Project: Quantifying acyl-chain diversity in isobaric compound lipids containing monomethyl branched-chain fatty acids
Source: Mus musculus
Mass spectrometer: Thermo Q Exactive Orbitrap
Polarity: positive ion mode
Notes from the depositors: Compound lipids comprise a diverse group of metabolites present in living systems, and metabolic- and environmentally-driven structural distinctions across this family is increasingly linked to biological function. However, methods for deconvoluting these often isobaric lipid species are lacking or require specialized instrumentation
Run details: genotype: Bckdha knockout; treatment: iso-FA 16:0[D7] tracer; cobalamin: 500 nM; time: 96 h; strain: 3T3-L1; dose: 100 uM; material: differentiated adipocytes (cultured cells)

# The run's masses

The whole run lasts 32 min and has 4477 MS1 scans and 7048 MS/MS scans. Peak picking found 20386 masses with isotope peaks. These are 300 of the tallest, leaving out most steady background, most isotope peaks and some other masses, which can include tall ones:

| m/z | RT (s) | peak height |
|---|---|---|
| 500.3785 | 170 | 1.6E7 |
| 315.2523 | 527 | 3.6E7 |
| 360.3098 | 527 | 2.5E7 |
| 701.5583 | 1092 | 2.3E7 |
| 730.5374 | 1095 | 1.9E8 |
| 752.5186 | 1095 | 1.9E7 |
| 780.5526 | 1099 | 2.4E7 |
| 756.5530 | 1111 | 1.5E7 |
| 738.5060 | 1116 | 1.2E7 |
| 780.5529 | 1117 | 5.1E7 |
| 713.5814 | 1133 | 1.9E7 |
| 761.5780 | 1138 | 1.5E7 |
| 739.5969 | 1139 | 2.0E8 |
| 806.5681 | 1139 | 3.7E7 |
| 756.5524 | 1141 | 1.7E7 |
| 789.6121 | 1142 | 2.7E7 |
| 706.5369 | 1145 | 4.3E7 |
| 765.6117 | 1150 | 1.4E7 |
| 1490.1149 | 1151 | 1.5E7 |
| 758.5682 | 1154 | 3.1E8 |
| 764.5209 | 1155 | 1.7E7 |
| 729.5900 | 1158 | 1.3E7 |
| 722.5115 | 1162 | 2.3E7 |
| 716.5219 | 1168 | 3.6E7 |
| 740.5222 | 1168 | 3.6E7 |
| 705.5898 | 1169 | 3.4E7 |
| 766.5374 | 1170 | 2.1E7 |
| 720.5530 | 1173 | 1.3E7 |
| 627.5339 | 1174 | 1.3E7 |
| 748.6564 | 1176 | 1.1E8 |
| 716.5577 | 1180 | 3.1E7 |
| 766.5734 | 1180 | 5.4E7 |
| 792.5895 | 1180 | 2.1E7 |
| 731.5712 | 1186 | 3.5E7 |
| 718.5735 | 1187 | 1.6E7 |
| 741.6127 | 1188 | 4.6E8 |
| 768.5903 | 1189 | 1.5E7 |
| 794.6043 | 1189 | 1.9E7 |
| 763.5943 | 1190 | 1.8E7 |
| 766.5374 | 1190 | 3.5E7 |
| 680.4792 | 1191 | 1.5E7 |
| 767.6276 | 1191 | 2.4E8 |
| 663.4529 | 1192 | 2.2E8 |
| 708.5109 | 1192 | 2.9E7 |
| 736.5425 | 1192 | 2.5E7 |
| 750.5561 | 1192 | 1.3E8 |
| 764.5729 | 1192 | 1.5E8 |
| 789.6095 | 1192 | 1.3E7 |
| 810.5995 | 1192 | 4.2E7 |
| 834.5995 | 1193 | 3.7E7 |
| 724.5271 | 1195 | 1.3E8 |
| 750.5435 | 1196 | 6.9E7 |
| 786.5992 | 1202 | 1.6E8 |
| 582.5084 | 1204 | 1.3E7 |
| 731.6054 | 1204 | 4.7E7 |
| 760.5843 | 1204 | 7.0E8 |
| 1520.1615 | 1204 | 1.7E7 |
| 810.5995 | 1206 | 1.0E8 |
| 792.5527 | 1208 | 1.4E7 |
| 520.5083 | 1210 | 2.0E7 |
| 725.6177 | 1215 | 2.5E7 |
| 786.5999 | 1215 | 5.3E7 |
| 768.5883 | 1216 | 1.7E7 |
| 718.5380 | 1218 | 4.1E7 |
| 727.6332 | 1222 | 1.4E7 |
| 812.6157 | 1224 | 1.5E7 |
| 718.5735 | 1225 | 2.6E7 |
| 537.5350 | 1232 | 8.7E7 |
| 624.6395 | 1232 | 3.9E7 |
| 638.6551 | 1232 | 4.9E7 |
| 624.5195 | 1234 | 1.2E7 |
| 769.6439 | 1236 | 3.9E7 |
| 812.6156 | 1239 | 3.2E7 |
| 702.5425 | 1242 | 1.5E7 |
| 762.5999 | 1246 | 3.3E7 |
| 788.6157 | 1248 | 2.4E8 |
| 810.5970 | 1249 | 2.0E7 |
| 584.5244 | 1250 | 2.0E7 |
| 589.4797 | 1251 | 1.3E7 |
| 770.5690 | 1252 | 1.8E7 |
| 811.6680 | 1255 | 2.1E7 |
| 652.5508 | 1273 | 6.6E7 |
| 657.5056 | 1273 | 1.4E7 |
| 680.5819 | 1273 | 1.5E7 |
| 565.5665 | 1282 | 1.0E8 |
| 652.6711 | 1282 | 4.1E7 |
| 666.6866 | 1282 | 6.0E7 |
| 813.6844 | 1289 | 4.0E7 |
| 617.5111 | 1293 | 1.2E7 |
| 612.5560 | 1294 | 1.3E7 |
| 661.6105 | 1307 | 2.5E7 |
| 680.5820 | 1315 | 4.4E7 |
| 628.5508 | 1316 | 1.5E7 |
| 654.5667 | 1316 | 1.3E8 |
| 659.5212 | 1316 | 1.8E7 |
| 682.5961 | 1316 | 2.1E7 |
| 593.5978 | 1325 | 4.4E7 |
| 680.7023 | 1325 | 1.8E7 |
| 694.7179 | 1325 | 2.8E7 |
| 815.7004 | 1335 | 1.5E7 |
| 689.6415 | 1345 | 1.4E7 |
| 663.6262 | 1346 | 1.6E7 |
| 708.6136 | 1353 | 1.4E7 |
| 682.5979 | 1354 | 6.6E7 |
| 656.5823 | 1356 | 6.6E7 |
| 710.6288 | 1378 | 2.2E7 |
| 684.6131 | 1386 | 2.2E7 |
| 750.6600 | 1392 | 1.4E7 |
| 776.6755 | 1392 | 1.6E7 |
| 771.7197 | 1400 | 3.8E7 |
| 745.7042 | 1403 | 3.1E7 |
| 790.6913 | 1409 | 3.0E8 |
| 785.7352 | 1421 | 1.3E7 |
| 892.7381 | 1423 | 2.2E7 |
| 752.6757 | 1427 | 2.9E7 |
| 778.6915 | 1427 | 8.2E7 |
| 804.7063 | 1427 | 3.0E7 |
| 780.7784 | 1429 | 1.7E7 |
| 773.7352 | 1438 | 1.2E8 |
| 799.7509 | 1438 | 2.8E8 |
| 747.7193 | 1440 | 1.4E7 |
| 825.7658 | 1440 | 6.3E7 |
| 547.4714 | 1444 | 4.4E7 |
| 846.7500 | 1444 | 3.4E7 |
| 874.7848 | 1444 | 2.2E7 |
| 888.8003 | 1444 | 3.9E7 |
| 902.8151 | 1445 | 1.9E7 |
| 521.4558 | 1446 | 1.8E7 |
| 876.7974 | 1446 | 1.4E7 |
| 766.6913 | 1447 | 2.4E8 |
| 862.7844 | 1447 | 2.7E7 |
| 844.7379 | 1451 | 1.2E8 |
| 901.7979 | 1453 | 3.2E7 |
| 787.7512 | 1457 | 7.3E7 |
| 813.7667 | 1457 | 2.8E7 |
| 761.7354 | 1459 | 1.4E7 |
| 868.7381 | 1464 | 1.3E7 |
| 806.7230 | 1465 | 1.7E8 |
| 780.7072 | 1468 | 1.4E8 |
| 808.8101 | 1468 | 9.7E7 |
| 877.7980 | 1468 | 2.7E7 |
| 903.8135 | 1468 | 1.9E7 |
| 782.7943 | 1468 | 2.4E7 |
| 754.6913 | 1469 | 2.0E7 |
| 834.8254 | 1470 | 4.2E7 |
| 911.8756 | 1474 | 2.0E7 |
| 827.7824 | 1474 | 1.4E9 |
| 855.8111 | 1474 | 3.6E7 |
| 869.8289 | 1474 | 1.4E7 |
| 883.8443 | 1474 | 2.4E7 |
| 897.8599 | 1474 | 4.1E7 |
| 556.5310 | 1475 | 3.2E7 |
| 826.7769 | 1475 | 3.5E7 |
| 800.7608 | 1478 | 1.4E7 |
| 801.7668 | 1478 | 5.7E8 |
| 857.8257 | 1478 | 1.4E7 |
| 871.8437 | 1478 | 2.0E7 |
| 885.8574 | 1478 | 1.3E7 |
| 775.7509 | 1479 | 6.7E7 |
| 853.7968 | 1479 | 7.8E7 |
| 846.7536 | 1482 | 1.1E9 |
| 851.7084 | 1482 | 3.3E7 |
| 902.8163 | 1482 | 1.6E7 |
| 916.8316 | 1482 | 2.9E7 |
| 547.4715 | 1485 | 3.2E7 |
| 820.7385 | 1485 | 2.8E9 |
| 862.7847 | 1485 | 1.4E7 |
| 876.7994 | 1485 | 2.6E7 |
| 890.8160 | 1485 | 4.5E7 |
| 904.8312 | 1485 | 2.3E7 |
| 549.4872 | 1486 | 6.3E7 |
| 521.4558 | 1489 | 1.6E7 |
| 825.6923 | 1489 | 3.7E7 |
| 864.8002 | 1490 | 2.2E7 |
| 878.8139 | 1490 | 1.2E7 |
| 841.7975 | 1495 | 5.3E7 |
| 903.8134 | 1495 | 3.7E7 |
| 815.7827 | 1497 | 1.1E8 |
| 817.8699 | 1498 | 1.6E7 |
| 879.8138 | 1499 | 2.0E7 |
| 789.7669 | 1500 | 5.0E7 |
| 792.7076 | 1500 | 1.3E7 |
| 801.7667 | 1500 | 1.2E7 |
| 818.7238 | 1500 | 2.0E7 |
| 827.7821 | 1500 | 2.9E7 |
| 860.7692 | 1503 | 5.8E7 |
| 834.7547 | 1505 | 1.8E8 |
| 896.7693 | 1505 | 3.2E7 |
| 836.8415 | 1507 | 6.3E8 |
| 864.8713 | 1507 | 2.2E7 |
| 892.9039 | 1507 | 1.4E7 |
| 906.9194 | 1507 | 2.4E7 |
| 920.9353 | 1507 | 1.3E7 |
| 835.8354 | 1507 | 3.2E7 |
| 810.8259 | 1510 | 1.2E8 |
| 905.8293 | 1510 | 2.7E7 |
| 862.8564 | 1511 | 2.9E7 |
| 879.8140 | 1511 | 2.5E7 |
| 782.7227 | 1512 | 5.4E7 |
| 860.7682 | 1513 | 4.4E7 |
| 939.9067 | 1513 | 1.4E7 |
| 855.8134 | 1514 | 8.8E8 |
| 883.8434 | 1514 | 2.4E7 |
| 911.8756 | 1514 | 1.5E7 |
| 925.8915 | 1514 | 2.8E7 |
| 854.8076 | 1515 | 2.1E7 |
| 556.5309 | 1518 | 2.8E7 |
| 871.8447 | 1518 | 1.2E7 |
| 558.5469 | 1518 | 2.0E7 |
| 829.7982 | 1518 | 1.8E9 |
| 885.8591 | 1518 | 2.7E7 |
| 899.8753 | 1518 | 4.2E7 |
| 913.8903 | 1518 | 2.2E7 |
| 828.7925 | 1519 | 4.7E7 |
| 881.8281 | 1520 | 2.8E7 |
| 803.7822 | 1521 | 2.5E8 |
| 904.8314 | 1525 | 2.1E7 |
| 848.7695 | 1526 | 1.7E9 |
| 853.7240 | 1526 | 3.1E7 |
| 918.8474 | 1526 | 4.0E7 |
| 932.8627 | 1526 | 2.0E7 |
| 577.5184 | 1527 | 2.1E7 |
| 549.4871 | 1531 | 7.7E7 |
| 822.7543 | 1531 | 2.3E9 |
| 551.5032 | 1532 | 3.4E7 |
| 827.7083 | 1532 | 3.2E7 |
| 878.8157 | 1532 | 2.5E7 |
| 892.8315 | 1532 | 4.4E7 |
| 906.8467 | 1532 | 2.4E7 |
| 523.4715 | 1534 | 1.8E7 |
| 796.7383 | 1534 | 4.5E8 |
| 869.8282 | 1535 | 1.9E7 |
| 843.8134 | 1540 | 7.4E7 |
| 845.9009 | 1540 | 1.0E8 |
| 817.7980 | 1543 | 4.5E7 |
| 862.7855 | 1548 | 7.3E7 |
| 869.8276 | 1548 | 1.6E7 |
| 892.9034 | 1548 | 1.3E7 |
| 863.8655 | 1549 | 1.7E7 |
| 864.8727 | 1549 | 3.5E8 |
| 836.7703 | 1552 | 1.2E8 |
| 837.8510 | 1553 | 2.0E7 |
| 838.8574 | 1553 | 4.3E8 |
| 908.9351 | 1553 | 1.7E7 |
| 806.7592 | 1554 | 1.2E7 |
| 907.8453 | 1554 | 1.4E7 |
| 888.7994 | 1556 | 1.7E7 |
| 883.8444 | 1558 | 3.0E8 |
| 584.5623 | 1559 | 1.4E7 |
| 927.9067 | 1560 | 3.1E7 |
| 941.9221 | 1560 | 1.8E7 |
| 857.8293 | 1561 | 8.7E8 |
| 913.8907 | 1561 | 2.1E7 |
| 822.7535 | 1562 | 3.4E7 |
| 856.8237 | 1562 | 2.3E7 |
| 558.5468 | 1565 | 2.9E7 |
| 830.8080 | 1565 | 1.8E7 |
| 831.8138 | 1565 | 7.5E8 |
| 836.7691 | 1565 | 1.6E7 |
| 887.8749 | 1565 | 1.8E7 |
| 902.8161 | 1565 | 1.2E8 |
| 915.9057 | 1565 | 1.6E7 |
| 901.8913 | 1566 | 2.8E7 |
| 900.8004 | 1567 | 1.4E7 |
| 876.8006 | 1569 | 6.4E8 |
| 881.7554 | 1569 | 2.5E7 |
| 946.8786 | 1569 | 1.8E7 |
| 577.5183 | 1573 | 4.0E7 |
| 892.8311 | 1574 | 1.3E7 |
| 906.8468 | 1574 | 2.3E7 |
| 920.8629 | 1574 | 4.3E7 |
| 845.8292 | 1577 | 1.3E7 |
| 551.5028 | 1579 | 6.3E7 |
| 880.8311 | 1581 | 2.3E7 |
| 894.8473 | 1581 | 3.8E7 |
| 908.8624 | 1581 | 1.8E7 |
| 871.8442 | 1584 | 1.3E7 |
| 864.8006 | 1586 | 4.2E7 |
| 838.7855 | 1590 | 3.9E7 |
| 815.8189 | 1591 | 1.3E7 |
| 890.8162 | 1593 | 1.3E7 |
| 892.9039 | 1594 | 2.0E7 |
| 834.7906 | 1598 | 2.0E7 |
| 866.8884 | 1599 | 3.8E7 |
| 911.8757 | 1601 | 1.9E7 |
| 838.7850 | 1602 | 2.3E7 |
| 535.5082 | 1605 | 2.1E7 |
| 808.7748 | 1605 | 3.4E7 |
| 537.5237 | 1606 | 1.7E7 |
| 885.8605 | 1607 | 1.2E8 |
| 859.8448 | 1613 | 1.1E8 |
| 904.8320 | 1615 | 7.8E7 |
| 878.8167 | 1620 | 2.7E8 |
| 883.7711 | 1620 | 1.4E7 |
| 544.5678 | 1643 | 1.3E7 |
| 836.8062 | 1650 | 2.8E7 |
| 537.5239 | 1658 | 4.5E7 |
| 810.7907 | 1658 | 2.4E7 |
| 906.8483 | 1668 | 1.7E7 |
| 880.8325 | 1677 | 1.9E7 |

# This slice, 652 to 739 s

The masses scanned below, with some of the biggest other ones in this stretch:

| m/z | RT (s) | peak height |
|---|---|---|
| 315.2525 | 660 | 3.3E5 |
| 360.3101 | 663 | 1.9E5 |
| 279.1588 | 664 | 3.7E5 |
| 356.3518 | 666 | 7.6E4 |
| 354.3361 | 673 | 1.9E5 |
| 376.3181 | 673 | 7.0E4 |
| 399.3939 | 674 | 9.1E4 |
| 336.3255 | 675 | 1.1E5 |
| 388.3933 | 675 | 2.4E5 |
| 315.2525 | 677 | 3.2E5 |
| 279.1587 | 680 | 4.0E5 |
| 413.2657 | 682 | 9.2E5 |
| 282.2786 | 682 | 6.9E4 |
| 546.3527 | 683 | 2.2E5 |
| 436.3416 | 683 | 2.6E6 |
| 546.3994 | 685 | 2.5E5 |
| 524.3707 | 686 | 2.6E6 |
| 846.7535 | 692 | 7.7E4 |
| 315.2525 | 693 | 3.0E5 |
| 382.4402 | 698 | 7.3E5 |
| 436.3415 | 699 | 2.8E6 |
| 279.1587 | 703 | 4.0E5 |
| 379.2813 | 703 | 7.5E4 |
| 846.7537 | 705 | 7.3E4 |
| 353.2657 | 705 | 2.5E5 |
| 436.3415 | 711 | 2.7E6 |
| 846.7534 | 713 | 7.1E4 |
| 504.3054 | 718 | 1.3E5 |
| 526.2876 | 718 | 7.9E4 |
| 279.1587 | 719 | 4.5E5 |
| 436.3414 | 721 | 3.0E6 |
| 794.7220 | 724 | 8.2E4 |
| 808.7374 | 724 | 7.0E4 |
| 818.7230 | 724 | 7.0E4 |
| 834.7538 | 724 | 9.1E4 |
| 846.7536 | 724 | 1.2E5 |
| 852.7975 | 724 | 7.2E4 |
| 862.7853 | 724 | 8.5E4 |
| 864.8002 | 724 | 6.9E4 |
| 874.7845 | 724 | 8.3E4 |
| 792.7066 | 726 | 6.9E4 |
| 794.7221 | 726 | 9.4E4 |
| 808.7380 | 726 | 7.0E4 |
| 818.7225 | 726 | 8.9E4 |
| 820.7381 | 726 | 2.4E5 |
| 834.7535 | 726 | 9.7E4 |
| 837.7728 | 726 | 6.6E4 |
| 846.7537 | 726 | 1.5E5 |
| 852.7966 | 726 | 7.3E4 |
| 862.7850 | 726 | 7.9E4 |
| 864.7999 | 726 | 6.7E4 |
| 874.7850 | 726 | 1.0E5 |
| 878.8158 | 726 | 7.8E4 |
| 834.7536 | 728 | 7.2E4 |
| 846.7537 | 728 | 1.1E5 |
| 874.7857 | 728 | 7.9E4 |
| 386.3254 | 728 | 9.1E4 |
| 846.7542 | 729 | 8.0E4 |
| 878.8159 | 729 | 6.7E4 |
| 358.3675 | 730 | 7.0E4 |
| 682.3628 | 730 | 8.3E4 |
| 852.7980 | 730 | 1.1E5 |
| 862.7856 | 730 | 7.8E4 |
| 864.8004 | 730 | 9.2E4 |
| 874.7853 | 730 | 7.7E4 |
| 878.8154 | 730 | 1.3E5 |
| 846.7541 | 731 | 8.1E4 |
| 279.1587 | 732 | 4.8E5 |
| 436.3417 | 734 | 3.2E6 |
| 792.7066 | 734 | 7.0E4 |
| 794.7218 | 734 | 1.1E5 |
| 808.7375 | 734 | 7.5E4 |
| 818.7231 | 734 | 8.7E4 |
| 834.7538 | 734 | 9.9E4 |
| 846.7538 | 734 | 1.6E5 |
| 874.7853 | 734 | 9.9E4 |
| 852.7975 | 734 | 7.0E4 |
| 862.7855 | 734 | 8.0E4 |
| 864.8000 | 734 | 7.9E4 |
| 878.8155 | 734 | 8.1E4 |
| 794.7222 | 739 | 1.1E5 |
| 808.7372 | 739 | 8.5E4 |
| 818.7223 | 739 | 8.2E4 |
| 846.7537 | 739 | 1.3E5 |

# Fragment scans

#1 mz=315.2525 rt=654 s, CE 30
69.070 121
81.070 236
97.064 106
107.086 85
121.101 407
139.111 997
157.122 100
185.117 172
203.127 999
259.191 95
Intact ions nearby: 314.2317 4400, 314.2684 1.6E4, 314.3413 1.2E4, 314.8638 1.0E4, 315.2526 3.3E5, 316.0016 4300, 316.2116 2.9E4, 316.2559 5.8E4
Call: Level 2: Dibutyl sebacate | C18H34O4 | [M+H]+ | CCCCOC(=O)CCCCCCCCC(=O)OCCCC.
Fragment ions:
  69.070: C5H9+
  81.070: C6H9+
  97.064: C6H9O+
  107.086: C8H11+
  121.101: C9H13+
  139.111: C9H15O+
  157.122: C9H17O2+ (piece *CCCCC(=O)OCCCC)
  185.117: C10H17O3+
  203.127: C10H19O4+

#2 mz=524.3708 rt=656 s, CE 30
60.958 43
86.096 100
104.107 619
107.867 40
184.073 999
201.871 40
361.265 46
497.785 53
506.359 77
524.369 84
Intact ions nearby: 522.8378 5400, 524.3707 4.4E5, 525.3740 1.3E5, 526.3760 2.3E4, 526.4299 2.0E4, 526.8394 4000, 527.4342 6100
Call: Lipid: LPC 18:0 (C26H54NO7P, [M+H]+). The spectrum gives chain length, not branching or attachment site.
Fragment ions:
  86.096: C5H12N+
  104.107: C5H14NO+
  184.073: C5H15NO4P+
  506.359: C26H53NO6P+ (loss of H2O)
  524.369: C26H55NO7P+ precursor

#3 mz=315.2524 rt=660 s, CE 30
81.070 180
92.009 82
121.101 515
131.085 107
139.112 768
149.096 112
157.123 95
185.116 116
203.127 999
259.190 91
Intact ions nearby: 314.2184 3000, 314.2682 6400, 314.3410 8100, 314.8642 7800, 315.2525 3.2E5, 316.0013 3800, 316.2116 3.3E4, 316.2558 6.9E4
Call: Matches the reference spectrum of Dibutyl sebacate. Formula C18H34O4, ion [M+H]+, structure CCCCOC(=O)CCCCCCCCC(=O)OCCCC.
Fragment ions:
  81.070: C6H9+
  121.101: C9H13+
  131.085: C10H11+
  139.112: C9H15O+
  149.096: C10H13O+
  157.123: C9H17O2+ (piece *CCCCC(=O)OCCCC)
  185.116: C10H17O3+
  203.127: C10H19O4+
  259.190: C14H27O4+ (piece *OC(=O)CCCCCCCCC(=O)OCCCC)

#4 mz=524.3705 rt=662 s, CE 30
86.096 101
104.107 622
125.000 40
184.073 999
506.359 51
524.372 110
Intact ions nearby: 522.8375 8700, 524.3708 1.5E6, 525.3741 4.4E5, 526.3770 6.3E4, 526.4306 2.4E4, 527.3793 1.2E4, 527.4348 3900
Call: Fragments are those of a lysophosphatidylcholine. Mass fits LPC 18:0, C26H54NO7P, as [M+H]+. Branching and the place of the chain on the backbone are not determined.
Fragment ions:
  86.096: C5H12N+
  104.107: C5H14NO+
  125.000: C2H6O4P+
  184.073: C5H15NO4P+
  506.359: C26H53NO6P+ (loss of H2O)
  524.372: C26H55NO7P+ precursor

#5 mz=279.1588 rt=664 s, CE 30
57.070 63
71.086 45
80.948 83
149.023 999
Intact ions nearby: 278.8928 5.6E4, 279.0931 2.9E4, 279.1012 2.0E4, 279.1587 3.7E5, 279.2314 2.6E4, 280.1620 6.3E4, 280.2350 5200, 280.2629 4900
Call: The ion is C16H23O4+.
Fragment ions:
  57.070: C4H9+
  71.086: C5H11+
  149.023: C8H5O3+

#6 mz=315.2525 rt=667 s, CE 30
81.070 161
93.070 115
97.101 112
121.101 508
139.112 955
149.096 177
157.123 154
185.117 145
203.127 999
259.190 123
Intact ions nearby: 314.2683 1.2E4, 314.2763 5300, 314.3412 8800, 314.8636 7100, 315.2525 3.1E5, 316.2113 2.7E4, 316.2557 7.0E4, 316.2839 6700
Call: [M+H]+ of Dibutyl sebacate (C18H34O4); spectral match. CCCCOC(=O)CCCCCCCCC(=O)OCCCC.
Fragment ions:
  81.070: C6H9+
  93.070: C7H9+
  97.101: C7H13+
  121.101: C9H13+
  139.112: C9H15O+
  149.096: C10H13O+
  157.123: C9H17O2+ (piece *CCCCC(=O)OCCCC)
  185.117: C10H17O3+
  203.127: C10H19O4+
  259.190: C14H27O4+ (piece *OC(=O)CCCCCCCCC(=O)OCCCC)

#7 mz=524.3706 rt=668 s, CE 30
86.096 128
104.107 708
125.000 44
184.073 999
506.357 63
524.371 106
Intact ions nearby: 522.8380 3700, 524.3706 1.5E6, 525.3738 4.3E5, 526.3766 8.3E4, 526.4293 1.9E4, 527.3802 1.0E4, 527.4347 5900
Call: Level 3: LPC 18:0 | C26H54NO7P | [M+H]+.
Fragment ions:
  86.096: C5H12N+
  104.107: C5H14NO+
  125.000: C2H6O4P+
  184.073: C5H15NO4P+
  524.371: C26H55NO7P+ precursor

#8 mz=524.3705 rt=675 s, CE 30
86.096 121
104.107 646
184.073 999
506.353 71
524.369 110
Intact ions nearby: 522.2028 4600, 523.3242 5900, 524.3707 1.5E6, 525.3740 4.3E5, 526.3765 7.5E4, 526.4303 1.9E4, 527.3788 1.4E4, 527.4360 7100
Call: lysophosphatidylcholine; LPC 18:0; C26H54NO7P; [M+H]+. Branching and the place of the chain on the backbone are not determined.
Fragment ions:
  86.096: C5H12N+
  104.107: C5H14NO+
  184.073: C5H15NO4P+
  524.369: C26H55NO7P+ precursor

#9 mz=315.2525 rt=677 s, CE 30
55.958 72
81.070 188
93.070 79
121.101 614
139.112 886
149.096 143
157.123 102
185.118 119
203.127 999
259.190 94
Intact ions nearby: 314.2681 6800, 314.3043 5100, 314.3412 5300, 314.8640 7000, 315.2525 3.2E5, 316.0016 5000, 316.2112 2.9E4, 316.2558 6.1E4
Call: Neutral formula C18H34O4 ([M+H]+); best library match Dibutyl sebacate, SMILES CCCCOC(=O)CCCCCCCCC(=O)OCCCC. Regioisomers cannot be ruled out by MS2.
Fragment ions:
  81.070: C6H9+
  93.070: C7H9+
  121.101: C9H13+
  139.112: C9H15O+
  149.096: C10H13O+
  157.123: C9H17O2+ (piece *CCCCC(=O)OCCCC)
  203.127: C10H19O4+
  259.190: C14H27O4+ (piece *OC(=O)CCCCCCCCC(=O)OCCCC)

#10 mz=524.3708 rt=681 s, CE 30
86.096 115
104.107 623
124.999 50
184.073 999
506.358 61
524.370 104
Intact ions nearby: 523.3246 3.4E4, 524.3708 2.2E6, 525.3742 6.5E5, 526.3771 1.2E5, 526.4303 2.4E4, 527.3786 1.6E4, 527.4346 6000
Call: LPC 18:0, C26H54NO7P, [M+H]+; lysophosphatidylcholine by its class-specific fragments.
Fragment ions:
  86.096: C5H12N+
  104.107: C5H14NO+
  124.999: C2H6O4P+
  184.073: C5H15NO4P+
  506.358: C26H53NO6P+ (loss of H2O)
  524.370: C26H55NO7P+ precursor

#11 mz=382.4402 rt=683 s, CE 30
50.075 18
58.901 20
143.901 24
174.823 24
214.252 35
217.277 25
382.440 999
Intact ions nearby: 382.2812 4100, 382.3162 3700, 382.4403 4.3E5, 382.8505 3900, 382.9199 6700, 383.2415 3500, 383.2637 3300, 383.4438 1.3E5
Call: [M]+ of C26H56N; a weak lead is Didodecyl-dimethylammonium, CCCCCCCCCCCC[N+](C)(C)CCCCCCCCCCCC or something close to it.

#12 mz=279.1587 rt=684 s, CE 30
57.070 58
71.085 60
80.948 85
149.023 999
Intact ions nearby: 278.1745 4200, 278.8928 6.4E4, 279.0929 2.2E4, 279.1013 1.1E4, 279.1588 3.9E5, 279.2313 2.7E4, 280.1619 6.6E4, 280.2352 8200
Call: Tentatively MEHP, CCCCC(CC)COC(=O)c1ccccc1C(=O)O (C16H22O4, [M+H]+).
Fragment ions:
  57.070: C4H9+
  71.085: C5H11+
  149.023: C8H5O3+
Chance of each structure for C16H22O4 [M+H]+:
  MEHP, CCCCC(CC)COC(=O)c1ccccc1C(=O)O (0.65)
  Octyl hydrogen phthalate, CCCCCCCCOC(=O)c1ccccc1C(=O)O (0.04)
  something else (0.31)

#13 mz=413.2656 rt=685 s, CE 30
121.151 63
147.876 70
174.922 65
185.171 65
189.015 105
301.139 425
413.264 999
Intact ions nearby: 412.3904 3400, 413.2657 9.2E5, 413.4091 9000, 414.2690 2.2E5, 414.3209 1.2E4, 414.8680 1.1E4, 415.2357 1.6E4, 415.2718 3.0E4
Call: The ion is C24H38NaO4+. A better scan would help confirm this.

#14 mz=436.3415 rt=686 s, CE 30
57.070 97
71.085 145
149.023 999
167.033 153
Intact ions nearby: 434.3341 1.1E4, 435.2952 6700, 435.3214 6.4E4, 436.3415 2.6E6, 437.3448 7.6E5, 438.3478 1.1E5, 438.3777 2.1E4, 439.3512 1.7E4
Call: Likely formula C26H42O4 ([M+NH4]+, ion C26H46NO4+). Class: Benzene and substituted derivatives.
Fragment ions:
  57.070: C4H9+
  71.085: C5H11+
  149.023: C8H5O3+
  167.033: C8H7O4+
Chance of each structure for C26H42O4 [M+NH4]+:
  Dinonyl phthalate, CCCCCCCCCOC(=O)c1ccccc1C(=O)OCCCCCCCCC (0.11)
  Octyl decyl phthalate, CCCCCCCCCCOC(=O)c1ccccc1C(=O)OCCCCCCCC (0.05)
  1-O-heptyl 2-O-undecyl benzene-1,2-dicarboxylate, CCCCCCCCCCCOC(=O)c1ccccc1C(=O)OCCCCCCC (0.04)
  bis(2-ethylheptyl) benzene-1,2-dicarboxylate, CCCCCC(CC)COC(=O)c1ccccc1C(=O)OCC(CC)CCCCC (0.03)
  something else (0.77)

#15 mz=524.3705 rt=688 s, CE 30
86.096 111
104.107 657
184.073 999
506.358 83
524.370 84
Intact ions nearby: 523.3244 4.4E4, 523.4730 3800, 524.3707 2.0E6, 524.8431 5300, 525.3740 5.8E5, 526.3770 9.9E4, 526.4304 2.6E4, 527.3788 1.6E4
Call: Level 3: LPC 18:0 | C26H54NO7P | [M+H]+. The spectrum gives chain length, not branching or attachment site.
Fragment ions:
  86.096: C5H12N+
  104.107: C5H14NO+
  184.073: C5H15NO4P+
  506.358: C26H53NO6P+ (loss of H2O)
  524.370: C26H55NO7P+ precursor

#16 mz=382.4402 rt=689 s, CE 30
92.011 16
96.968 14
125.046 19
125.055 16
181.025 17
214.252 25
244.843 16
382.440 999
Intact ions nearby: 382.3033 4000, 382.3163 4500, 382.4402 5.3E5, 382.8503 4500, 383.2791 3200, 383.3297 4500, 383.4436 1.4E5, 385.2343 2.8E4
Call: [M]+ of C26H56N; a weak lead is Didodecyl-dimethylammonium, CCCCCCCCCCCC[N+](C)(C)CCCCCCCCCCCC or something close to it.

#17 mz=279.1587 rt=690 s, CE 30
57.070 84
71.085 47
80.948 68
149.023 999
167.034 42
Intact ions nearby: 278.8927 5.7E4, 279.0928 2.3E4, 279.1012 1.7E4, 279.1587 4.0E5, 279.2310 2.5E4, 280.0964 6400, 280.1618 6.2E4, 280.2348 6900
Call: Tentatively MEHP, CCCCC(CC)COC(=O)c1ccccc1C(=O)O (C16H22O4, [M+H]+). Class: Benzene and substituted derivatives.
Fragment ions:
  57.070: C4H9+
  71.085: C5H11+
  149.023: C8H5O3+
  167.034: C8H7O4+
Chance of each structure for C16H22O4 [M+H]+:
  MEHP, CCCCC(CC)COC(=O)c1ccccc1C(=O)O (0.66)
  Octyl hydrogen phthalate, CCCCCCCCOC(=O)c1ccccc1C(=O)O (0.04)
  something else (0.30)

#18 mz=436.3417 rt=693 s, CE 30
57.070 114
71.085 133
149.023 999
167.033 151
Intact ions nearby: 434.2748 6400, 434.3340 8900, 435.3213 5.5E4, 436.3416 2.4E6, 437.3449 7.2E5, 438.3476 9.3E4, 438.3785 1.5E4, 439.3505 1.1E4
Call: Likely formula C26H42O4 ([M+NH4]+, ion C26H46NO4+).
Fragment ions:
  57.070: C4H9+
  71.085: C5H11+
  149.023: C8H5O3+
  167.033: C8H7O4+
Chance of each structure for C26H42O4 [M+NH4]+:
  Dinonyl phthalate, CCCCCCCCCOC(=O)c1ccccc1C(=O)OCCCCCCCCC (0.11)
  Octyl decyl phthalate, CCCCCCCCCCOC(=O)c1ccccc1C(=O)OCCCCCCCC (0.05)
  1-O-heptyl 2-O-undecyl benzene-1,2-dicarboxylate, CCCCCCCCCCCOC(=O)c1ccccc1C(=O)OCCCCCCC (0.04)
  bis(2-ethylheptyl) benzene-1,2-dicarboxylate, CCCCCC(CC)COC(=O)c1ccccc1C(=O)OCC(CC)CCCCC (0.03)
  something else (0.77)

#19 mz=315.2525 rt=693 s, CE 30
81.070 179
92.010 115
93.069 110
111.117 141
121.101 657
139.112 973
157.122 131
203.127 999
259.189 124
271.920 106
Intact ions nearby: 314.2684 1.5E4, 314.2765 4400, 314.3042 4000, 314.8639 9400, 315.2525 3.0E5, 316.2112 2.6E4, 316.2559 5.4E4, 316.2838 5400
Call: C18H34O4, seen as [M+H]+. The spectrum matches Dibutyl sebacate, C(CCCCCC(=O)OCCCC)CCC(=O)OCCCC (MSI level 2).
Fragment ions:
  81.070: C6H9+
  93.069: C7H9+
  111.117: C8H15+
  121.101: C9H13+
  139.112: C9H15O+
  157.122: C9H17O2+ (piece *CCCCC(=O)OCCCC)
  203.127: C10H19O4+
  259.189: C14H27O4+ (piece *OC(=O)CCCCCCCCC(=O)OCCCC)

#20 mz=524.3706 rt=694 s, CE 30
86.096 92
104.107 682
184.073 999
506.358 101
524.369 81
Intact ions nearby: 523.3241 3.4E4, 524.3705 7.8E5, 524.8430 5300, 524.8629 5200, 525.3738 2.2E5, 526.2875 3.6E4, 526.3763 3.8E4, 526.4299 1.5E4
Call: Lipid: LPC 18:0 (C26H54NO7P, [M+H]+).
Fragment ions:
  86.096: C5H12N+
  104.107: C5H14NO+
  184.073: C5H15NO4P+
  506.358: C26H53NO6P+ (loss of H2O)
  524.369: C26H55NO7P+ precursor

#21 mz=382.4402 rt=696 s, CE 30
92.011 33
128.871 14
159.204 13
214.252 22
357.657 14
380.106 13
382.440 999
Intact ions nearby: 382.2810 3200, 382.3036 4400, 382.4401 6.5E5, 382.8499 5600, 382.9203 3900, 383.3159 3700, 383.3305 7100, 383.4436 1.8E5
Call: Tentative composition C26H56N+.

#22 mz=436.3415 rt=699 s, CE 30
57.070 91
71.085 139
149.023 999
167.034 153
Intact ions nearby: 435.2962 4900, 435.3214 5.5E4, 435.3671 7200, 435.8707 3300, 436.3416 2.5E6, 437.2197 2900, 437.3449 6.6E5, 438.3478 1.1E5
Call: Likely formula C26H42O4 ([M+NH4]+, ion C26H46NO4+).
Fragment ions:
  57.070: C4H9+
  71.085: C5H11+
  149.023: C8H5O3+
  167.034: C8H7O4+
Chance of each structure for C26H42O4 [M+NH4]+:
  Dinonyl phthalate, CCCCCCCCCOC(=O)c1ccccc1C(=O)OCCCCCCCCC (0.11)
  Octyl decyl phthalate, CCCCCCCCCCOC(=O)c1ccccc1C(=O)OCCCCCCCC (0.05)
  1-O-heptyl 2-O-undecyl benzene-1,2-dicarboxylate, CCCCCCCCCCCOC(=O)c1ccccc1C(=O)OCCCCCCC (0.04)
  bis(2-ethylheptyl) benzene-1,2-dicarboxylate, CCCCCC(CC)COC(=O)c1ccccc1C(=O)OCC(CC)CCCCC (0.03)
  something else (0.77)

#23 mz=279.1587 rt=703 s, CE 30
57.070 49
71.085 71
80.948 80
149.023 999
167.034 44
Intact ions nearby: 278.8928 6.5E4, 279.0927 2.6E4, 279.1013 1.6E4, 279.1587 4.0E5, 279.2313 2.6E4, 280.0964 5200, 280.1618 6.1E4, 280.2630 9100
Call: Tentatively MEHP, CCCCC(CC)COC(=O)c1ccccc1C(=O)O (C16H22O4, [M+H]+).
Fragment ions:
  57.070: C4H9+
  71.085: C5H11+
  149.023: C8H5O3+
  167.034: C8H7O4+
Chance of each structure for C16H22O4 [M+H]+:
  MEHP, CCCCC(CC)COC(=O)c1ccccc1C(=O)O (0.65)
  Octyl hydrogen phthalate, CCCCCCCCOC(=O)c1ccccc1C(=O)O (0.04)
  something else (0.31)

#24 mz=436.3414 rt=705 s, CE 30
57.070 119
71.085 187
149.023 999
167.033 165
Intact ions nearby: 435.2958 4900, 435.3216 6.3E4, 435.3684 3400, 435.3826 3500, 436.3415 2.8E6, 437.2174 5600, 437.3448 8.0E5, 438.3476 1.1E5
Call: Likely formula C26H42O4 ([M+NH4]+, ion C26H46NO4+).
Fragment ions:
  57.070: C4H9+
  71.085: C5H11+
  149.023: C8H5O3+
  167.033: C8H7O4+
Chance of each structure for C26H42O4 [M+NH4]+:
  Dinonyl phthalate, CCCCCCCCCOC(=O)c1ccccc1C(=O)OCCCCCCCCC (0.11)
  Octyl decyl phthalate, CCCCCCCCCCOC(=O)c1ccccc1C(=O)OCCCCCCCC (0.05)
  1-O-heptyl 2-O-undecyl benzene-1,2-dicarboxylate, CCCCCCCCCCCOC(=O)c1ccccc1C(=O)OCCCCCCC (0.04)
  bis(2-ethylheptyl) benzene-1,2-dicarboxylate, CCCCCC(CC)COC(=O)c1ccccc1C(=O)OCC(CC)CCCCC (0.03)
  something else (0.77)

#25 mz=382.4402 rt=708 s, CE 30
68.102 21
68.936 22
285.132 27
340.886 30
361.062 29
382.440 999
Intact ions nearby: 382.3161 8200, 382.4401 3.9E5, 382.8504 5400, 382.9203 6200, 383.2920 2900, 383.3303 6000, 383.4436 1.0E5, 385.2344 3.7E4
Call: Tentative composition C26H56N+. A better scan would help confirm this.

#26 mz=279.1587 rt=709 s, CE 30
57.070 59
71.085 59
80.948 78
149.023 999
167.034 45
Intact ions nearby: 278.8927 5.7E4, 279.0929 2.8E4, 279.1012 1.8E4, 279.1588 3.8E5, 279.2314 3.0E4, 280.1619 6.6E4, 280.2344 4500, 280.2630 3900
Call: Tentatively MEHP, CCCCC(CC)COC(=O)c1ccccc1C(=O)O (C16H22O4, [M+H]+).
Fragment ions:
  57.070: C4H9+
  71.085: C5H11+
  149.023: C8H5O3+
  167.034: C8H7O4+
Chance of each structure for C16H22O4 [M+H]+:
  MEHP, CCCCC(CC)COC(=O)c1ccccc1C(=O)O (0.66)
  Octyl hydrogen phthalate, CCCCCCCCOC(=O)c1ccccc1C(=O)O (0.04)
  something else (0.30)

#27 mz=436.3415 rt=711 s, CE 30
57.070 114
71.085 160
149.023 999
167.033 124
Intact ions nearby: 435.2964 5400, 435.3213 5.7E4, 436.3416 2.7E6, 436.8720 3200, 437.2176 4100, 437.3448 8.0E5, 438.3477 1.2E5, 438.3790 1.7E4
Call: Likely formula C26H42O4 ([M+NH4]+, ion C26H46NO4+).
Fragment ions:
  57.070: C4H9+
  71.085: C5H11+
  149.023: C8H5O3+
  167.033: C8H7O4+
Chance of each structure for C26H42O4 [M+NH4]+:
  Dinonyl phthalate, CCCCCCCCCOC(=O)c1ccccc1C(=O)OCCCCCCCCC (0.11)
  Octyl decyl phthalate, CCCCCCCCCCOC(=O)c1ccccc1C(=O)OCCCCCCCC (0.05)
  1-O-heptyl 2-O-undecyl benzene-1,2-dicarboxylate, CCCCCCCCCCCOC(=O)c1ccccc1C(=O)OCCCCCCC (0.04)
  bis(2-ethylheptyl) benzene-1,2-dicarboxylate, CCCCCC(CC)COC(=O)c1ccccc1C(=O)OCC(CC)CCCCC (0.03)
  something else (0.77)

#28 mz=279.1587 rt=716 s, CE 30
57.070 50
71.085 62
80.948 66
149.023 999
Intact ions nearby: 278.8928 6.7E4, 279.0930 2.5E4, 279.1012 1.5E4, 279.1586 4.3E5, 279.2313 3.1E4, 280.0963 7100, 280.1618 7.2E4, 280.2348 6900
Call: Tentatively MEHP, CCCCC(CC)COC(=O)c1ccccc1C(=O)O (C16H22O4, [M+H]+). Class: Benzene and substituted derivatives.
Fragment ions:
  57.070: C4H9+
  71.085: C5H11+
  149.023: C8H5O3+
Chance of each structure for C16H22O4 [M+H]+:
  MEHP, CCCCC(CC)COC(=O)c1ccccc1C(=O)O (0.65)
  Octyl hydrogen phthalate, CCCCCCCCOC(=O)c1ccccc1C(=O)O (0.04)
  something else (0.31)

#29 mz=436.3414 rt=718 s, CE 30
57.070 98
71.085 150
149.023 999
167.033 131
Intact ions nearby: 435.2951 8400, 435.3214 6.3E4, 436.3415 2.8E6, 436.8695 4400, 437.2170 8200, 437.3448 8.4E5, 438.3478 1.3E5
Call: Likely formula C26H42O4 ([M+NH4]+, ion C26H46NO4+).
Fragment ions:
  57.070: C4H9+
  71.085: C5H11+
  149.023: C8H5O3+
  167.033: C8H7O4+
Chance of each structure for C26H42O4 [M+NH4]+:
  Dinonyl phthalate, CCCCCCCCCOC(=O)c1ccccc1C(=O)OCCCCCCCCC (0.11)
  Octyl decyl phthalate, CCCCCCCCCCOC(=O)c1ccccc1C(=O)OCCCCCCCC (0.05)
  1-O-heptyl 2-O-undecyl benzene-1,2-dicarboxylate, CCCCCCCCCCCOC(=O)c1ccccc1C(=O)OCCCCCCC (0.04)
  bis(2-ethylheptyl) benzene-1,2-dicarboxylate, CCCCCC(CC)COC(=O)c1ccccc1C(=O)OCC(CC)CCCCC (0.03)
  something else (0.77)

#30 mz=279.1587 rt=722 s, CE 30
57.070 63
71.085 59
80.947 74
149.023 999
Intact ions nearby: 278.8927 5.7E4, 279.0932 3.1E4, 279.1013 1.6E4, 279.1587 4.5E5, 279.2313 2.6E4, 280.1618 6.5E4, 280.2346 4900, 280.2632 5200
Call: The ion is C16H23O4+.
Fragment ions:
  57.070: C4H9+
  71.085: C5H11+
  149.023: C8H5O3+

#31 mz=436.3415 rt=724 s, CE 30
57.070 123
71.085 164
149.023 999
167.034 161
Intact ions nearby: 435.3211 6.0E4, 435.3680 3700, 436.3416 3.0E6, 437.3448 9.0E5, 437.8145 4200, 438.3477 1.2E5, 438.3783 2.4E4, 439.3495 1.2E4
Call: Likely formula C26H42O4 ([M+NH4]+, ion C26H46NO4+).
Fragment ions:
  57.070: C4H9+
  71.085: C5H11+
  149.023: C8H5O3+
  167.034: C8H7O4+
Chance of each structure for C26H42O4 [M+NH4]+:
  Dinonyl phthalate, CCCCCCCCCOC(=O)c1ccccc1C(=O)OCCCCCCCCC (0.11)
  Octyl decyl phthalate, CCCCCCCCCCOC(=O)c1ccccc1C(=O)OCCCCCCCC (0.05)
  1-O-heptyl 2-O-undecyl benzene-1,2-dicarboxylate, CCCCCCCCCCCOC(=O)c1ccccc1C(=O)OCCCCCCC (0.04)
  bis(2-ethylheptyl) benzene-1,2-dicarboxylate, CCCCCC(CC)COC(=O)c1ccccc1C(=O)OCC(CC)CCCCC (0.03)
  something else (0.77)

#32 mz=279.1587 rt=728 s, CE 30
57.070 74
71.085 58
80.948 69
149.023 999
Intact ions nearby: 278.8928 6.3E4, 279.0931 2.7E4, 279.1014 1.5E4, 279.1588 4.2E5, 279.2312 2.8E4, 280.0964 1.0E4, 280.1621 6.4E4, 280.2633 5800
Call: Tentatively MEHP, CCCCC(CC)COC(=O)c1ccccc1C(=O)O (C16H22O4, [M+H]+). Class: Benzene and substituted derivatives.
Fragment ions:
  57.070: C4H9+
  71.085: C5H11+
  149.023: C8H5O3+
Chance of each structure for C16H22O4 [M+H]+:
  MEHP, CCCCC(CC)COC(=O)c1ccccc1C(=O)O (0.65)
  Octyl hydrogen phthalate, CCCCCCCCOC(=O)c1ccccc1C(=O)O (0.04)
  something else (0.31)

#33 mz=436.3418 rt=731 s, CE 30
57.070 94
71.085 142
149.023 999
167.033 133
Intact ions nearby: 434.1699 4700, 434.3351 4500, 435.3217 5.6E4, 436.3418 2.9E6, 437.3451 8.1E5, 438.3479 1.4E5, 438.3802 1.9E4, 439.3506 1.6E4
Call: Likely formula C26H42O4 ([M+NH4]+, ion C26H46NO4+). Class: Benzene and substituted derivatives.
Fragment ions:
  57.070: C4H9+
  71.085: C5H11+
  149.023: C8H5O3+
  167.033: C8H7O4+
Chance of each structure for C26H42O4 [M+NH4]+:
  Dinonyl phthalate, CCCCCCCCCOC(=O)c1ccccc1C(=O)OCCCCCCCCC (0.11)
  Octyl decyl phthalate, CCCCCCCCCCOC(=O)c1ccccc1C(=O)OCCCCCCCC (0.05)
  1-O-heptyl 2-O-undecyl benzene-1,2-dicarboxylate, CCCCCCCCCCCOC(=O)c1ccccc1C(=O)OCCCCCCC (0.04)
  bis(2-ethylheptyl) benzene-1,2-dicarboxylate, CCCCCC(CC)COC(=O)c1ccccc1C(=O)OCC(CC)CCCCC (0.03)
  something else (0.77)

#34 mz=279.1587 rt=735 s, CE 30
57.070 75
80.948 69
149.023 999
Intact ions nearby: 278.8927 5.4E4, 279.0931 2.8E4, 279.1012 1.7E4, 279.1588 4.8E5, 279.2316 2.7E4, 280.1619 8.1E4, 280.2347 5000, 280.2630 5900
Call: Tentatively MEHP, CCCCC(CC)COC(=O)c1ccccc1C(=O)O (C16H22O4, [M+H]+).
Fragment ions:
  57.070: C4H9+
  149.023: C8H5O3+
Chance of each structure for C16H22O4 [M+H]+:
  MEHP, CCCCC(CC)COC(=O)c1ccccc1C(=O)O (0.65)
  Octyl hydrogen phthalate, CCCCCCCCOC(=O)c1ccccc1C(=O)O (0.04)
  something else (0.31)

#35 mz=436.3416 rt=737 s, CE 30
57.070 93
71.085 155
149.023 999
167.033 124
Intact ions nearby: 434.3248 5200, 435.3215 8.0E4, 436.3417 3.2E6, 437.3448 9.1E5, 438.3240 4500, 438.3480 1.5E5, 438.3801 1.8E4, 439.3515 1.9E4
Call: Likely formula C26H42O4 ([M+NH4]+, ion C26H46NO4+).
Fragment ions:
  57.070: C4H9+
  71.085: C5H11+
  149.023: C8H5O3+
  167.033: C8H7O4+
Chance of each structure for C26H42O4 [M+NH4]+:
  Dinonyl phthalate, CCCCCCCCCOC(=O)c1ccccc1C(=O)OCCCCCCCCC (0.11)
  Octyl decyl phthalate, CCCCCCCCCCOC(=O)c1ccccc1C(=O)OCCCCCCCC (0.05)
  1-O-heptyl 2-O-undecyl benzene-1,2-dicarboxylate, CCCCCCCCCCCOC(=O)c1ccccc1C(=O)OCCCCCCC (0.04)
  bis(2-ethylheptyl) benzene-1,2-dicarboxylate, CCCCCC(CC)COC(=O)c1ccccc1C(=O)OCC(CC)CCCCC (0.03)
  something else (0.77)

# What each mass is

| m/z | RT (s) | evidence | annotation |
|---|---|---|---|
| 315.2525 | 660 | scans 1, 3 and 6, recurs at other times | putatively Dibutyl sebacate, C18H34O4 [M+H]+, usually a lab contaminant (perhaps background, or a peak's tail) |
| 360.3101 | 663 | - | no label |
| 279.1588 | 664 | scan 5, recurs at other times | C16H23O4+ (perhaps background, or a peak's tail) |
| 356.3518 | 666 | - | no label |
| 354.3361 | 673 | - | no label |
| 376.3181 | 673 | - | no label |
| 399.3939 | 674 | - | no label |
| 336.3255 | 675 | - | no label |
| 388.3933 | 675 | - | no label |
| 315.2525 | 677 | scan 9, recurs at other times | putatively Dibutyl sebacate, C18H34O4 [M+H]+, usually a lab contaminant (perhaps background, or a peak's tail) |
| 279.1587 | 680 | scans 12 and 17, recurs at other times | tentatively MEHP, C16H22O4 [M+H]+, usually a lab contaminant (perhaps background, or a peak's tail) |
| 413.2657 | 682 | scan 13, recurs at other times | probably C24H38NaO4+ (perhaps background, or a peak's tail) |
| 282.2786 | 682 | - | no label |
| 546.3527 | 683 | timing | probably [M+Na]+ of the molecule that gives 524.3707 (LPC 18:0) |
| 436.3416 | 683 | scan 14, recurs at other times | probably C26H42O4 [M+NH4]+ (perhaps background, or a peak's tail) |
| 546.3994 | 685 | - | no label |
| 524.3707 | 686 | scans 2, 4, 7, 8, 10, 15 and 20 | LPC 18:0, C26H54NO7P [M+H]+ |
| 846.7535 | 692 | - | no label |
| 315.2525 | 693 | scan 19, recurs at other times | putatively Dibutyl sebacate, C18H34O4 [M+H]+, usually a lab contaminant (perhaps background, or a peak's tail) |
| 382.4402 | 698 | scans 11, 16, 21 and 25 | tentatively Didodecyl-dimethylammonium or an isomer, C26H56N [M]+, usually a lab contaminant |
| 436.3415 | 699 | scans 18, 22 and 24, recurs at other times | probably C26H42O4 [M+NH4]+ (perhaps background, or a peak's tail) |
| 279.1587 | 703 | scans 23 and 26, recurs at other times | tentatively MEHP, C16H22O4 [M+H]+, usually a lab contaminant (perhaps background, or a peak's tail) |
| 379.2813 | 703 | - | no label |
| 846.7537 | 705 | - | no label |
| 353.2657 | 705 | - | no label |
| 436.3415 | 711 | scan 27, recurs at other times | probably C26H42O4 [M+NH4]+ (perhaps background, or a peak's tail) |
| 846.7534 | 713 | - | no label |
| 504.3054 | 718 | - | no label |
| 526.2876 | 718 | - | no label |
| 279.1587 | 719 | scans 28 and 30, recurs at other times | tentatively MEHP, C16H22O4 [M+H]+, usually a lab contaminant (perhaps background, or a peak's tail) |
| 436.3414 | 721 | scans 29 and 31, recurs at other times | probably C26H42O4 [M+NH4]+ (perhaps background, or a peak's tail) |
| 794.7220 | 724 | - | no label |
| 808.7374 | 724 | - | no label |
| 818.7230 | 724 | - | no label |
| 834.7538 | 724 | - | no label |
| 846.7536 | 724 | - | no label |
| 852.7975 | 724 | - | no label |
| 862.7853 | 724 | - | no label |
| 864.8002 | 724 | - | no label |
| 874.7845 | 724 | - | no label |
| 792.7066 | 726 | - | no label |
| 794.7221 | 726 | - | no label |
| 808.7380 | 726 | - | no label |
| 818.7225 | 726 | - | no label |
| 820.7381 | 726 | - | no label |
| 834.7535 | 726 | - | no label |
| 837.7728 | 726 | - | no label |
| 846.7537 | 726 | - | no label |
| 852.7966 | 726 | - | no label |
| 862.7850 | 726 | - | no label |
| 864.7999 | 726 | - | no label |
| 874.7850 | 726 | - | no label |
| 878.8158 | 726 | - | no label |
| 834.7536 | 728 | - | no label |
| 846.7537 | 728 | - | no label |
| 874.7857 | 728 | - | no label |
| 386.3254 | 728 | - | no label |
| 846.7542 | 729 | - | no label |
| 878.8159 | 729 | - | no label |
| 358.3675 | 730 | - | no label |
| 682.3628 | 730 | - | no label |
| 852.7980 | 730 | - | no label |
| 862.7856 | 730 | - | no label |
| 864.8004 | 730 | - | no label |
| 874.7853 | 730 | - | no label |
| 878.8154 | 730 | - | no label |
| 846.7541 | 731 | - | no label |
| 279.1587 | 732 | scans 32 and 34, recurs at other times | tentatively MEHP, C16H22O4 [M+H]+, usually a lab contaminant (perhaps background, or a peak's tail) |
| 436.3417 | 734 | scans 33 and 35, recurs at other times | probably C26H42O4 [M+NH4]+ (perhaps background, or a peak's tail) |
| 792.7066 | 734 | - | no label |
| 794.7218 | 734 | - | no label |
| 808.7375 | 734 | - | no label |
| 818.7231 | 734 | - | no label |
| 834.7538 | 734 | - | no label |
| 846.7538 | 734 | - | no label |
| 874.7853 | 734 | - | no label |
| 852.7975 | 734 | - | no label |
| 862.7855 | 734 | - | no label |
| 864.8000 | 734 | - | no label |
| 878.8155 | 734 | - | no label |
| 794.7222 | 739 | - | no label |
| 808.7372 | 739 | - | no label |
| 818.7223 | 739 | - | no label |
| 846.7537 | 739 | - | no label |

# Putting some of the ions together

- At 686 s, 2 masses probably come from one molecule, LPC 18:0 (C26H54NO7P): 524.3707 [M+H]+ and 546.3527 [M+Na]+.